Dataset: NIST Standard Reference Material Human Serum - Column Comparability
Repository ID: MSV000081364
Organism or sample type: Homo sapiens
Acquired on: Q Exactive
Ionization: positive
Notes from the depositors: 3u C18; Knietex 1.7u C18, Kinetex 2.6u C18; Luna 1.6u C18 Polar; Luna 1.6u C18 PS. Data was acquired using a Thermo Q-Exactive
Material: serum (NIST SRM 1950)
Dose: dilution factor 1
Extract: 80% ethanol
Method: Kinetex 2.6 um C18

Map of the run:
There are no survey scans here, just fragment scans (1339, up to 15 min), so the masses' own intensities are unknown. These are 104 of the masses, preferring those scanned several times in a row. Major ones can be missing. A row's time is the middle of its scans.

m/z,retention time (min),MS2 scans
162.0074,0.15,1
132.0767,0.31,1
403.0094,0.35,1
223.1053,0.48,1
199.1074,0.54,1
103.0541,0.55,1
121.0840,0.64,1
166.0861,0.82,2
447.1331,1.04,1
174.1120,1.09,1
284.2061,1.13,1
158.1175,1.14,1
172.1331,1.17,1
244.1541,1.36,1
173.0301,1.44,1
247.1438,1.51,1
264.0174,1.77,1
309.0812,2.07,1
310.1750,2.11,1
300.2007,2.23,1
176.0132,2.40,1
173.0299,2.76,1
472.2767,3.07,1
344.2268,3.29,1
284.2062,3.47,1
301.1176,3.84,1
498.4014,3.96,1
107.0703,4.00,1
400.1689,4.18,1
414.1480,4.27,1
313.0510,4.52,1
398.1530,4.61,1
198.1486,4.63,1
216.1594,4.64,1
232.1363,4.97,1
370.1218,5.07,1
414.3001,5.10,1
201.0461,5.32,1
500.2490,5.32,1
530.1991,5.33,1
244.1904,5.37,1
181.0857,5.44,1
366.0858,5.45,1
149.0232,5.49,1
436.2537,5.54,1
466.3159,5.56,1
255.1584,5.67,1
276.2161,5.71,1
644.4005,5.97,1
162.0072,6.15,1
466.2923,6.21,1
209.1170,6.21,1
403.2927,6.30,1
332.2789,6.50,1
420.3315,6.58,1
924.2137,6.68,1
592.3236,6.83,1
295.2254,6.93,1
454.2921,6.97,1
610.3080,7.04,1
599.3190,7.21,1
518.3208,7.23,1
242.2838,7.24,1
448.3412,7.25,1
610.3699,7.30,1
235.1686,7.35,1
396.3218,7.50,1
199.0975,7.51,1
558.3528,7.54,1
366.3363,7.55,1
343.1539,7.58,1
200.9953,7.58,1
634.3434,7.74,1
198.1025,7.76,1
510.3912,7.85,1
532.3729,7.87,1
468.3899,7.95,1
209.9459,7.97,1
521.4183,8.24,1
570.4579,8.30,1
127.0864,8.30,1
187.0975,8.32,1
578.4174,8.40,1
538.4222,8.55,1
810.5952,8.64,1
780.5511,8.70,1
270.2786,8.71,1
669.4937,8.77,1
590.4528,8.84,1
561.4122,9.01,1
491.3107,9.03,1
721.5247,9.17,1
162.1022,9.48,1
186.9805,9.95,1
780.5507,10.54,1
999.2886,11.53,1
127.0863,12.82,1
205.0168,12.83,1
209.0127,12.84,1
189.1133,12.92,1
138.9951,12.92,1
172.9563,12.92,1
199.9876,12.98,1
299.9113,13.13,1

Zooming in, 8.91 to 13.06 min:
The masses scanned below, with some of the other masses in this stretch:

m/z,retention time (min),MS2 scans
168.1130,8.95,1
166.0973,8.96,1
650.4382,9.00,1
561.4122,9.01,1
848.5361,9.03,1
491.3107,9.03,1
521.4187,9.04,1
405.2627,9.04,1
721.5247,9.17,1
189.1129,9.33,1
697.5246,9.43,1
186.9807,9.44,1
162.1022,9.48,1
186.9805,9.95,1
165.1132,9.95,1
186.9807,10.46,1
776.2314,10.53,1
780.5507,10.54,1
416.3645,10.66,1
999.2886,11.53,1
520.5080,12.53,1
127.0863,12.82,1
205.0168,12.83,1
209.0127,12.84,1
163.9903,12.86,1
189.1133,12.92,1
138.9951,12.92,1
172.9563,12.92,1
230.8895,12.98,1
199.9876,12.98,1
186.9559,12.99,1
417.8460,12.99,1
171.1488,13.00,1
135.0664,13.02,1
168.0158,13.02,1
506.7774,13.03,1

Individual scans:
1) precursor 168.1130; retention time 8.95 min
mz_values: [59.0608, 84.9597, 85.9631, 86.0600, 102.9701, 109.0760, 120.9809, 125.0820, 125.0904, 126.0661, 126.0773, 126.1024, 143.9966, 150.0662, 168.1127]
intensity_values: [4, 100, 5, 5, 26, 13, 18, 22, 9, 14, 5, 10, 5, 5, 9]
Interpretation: Ion formula C8H14N3O+; adduct and structure open. Another ion of the same compound would help confirm this. Some main peaks are unassigned, so the spectrum may be mixed.

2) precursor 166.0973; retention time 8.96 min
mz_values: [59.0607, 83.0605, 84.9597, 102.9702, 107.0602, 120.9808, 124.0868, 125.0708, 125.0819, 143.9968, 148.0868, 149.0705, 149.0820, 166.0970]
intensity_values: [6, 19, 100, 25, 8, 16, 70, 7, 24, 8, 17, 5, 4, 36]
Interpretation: Tentative composition C8H12N3O+. Some main peaks are unassigned, so the spectrum may be mixed.

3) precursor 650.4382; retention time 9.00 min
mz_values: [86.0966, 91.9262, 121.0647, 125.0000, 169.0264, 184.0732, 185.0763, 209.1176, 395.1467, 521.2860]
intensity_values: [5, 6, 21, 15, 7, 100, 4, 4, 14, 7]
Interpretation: Ion C33H65NO9P+, likely [M+H]+ of C33H64NO9P; structure open. (p = 0.85).
Peak formulas, by exact mass:
  m/z 86.0966 C5H12N+
  m/z 121.0647 C8H9O+
  m/z 125.0000 C2H6O4P+
  m/z 169.0264 C4H10O5P+
  m/z 184.0732 C5H15NO4P+
  m/z 209.1176 C12H17O3+
  m/z 395.1467 C16H28O9P+
  m/z 521.2860 C25H46O9P+

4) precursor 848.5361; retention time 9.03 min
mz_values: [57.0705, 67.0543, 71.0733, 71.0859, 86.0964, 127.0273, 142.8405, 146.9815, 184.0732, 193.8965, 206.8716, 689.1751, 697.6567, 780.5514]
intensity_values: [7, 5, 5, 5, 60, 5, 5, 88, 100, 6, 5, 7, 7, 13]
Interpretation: By mass alone: 86.0964 C5H12N+, 71.0859 C5H11+, 67.0543 C5H7+, 57.0705 C4H9+. No formula scored well. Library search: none.

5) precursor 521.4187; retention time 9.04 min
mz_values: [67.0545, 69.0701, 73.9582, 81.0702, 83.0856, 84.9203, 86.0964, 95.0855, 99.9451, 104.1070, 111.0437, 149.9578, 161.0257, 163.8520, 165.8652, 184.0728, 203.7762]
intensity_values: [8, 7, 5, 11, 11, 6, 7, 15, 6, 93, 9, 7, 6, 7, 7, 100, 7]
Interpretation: By mass alone: 111.0437 C6H7O2+, 104.1070 C5H14NO+, 95.0855 C7H11+, 86.0964 C5H12N+, 83.0856 C6H11+, 81.0702 C6H9+, 69.0701 C5H9+, 67.0545 C5H7+. No formula scored well. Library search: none.

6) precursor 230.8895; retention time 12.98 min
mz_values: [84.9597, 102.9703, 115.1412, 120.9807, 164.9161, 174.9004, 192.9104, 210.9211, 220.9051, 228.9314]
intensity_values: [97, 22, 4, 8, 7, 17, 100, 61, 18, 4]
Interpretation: Likely inorganic or metal-containing ion. (p = 0.80)

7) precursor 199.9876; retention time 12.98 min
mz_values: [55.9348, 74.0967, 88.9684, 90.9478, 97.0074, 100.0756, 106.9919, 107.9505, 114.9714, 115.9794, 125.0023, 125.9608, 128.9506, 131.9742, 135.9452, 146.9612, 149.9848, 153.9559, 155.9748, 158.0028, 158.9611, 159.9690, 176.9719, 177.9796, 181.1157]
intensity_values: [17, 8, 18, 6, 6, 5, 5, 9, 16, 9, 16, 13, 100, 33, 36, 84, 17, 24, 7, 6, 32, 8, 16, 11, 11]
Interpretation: Likely inorganic or metal-containing ion. (p = 0.80)

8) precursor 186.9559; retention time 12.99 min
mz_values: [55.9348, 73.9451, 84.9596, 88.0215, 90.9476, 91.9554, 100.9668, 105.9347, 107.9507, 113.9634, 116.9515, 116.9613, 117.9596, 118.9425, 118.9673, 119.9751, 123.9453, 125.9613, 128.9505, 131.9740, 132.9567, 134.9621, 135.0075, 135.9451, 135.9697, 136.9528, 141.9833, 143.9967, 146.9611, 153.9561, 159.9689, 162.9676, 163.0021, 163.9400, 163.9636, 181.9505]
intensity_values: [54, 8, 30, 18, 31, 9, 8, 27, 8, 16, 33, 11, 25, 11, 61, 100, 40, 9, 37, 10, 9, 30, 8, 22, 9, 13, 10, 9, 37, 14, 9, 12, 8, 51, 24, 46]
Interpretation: Likely inorganic or metal-containing ion. (p = 0.80)

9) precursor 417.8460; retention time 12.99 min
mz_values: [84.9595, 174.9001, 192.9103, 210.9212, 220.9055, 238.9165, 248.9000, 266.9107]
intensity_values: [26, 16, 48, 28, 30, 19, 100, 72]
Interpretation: Likely inorganic or metal-containing ion. (p = 0.80)

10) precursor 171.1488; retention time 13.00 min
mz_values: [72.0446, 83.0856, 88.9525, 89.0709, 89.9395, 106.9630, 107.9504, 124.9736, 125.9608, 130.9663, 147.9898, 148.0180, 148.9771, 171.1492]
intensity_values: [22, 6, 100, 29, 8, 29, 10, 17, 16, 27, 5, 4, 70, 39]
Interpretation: Tentative composition C9H19N2O+. A better scan would help confirm this. Some main peaks are unassigned, so the spectrum may be mixed.

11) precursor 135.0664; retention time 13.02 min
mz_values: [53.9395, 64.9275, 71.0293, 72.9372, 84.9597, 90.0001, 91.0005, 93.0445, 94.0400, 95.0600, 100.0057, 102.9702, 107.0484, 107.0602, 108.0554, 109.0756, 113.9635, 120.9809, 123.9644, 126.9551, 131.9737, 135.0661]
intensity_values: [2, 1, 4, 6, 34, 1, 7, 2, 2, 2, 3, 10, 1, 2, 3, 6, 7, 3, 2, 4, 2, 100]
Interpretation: Tentative composition C6H7N4+. The call may need more than this one scan.

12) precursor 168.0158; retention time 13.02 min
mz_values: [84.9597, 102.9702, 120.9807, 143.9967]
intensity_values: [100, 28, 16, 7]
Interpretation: Likely inorganic or metal-containing ion. (p = 0.80)

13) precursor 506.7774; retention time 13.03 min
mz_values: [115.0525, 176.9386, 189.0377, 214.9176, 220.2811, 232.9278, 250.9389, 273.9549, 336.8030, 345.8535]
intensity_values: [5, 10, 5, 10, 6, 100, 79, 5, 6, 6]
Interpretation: Likely inorganic or metal-containing ion. (p = 0.80)

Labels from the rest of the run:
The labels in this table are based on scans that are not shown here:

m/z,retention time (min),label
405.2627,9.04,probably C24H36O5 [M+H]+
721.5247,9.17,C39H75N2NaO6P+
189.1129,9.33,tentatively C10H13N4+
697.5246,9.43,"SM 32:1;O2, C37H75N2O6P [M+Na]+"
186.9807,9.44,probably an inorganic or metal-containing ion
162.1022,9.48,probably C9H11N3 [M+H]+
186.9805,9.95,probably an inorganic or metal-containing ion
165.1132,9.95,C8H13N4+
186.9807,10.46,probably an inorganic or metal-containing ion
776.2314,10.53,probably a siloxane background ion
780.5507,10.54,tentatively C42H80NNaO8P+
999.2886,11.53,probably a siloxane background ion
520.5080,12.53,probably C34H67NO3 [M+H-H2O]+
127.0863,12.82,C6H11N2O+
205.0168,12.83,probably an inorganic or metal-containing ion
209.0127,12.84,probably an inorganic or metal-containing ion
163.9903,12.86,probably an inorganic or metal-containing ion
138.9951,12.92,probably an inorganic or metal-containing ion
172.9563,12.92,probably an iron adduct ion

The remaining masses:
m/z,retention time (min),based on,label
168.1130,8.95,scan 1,probably C8H14N3O+ (the spectrum may be mixed)
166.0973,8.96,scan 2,tentatively C8H12N3O+ (the spectrum may be mixed)
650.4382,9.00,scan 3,probably C33H64NO9P [M+H]+
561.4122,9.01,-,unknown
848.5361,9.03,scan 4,unknown
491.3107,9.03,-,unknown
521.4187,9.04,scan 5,unknown
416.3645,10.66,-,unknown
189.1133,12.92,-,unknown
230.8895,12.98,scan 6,probably an inorganic or metal-containing ion
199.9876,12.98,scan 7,probably an inorganic or metal-containing ion
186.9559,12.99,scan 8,probably an inorganic or metal-containing ion
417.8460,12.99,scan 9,probably an inorganic or metal-containing ion
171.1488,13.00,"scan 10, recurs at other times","tentatively C9H19N2O+ (the spectrum may be mixed) (perhaps background, or a peak's tail)"
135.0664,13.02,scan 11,tentatively C6H7N4+
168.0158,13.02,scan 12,probably an inorganic or metal-containing ion
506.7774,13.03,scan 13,probably an inorganic or metal-containing ion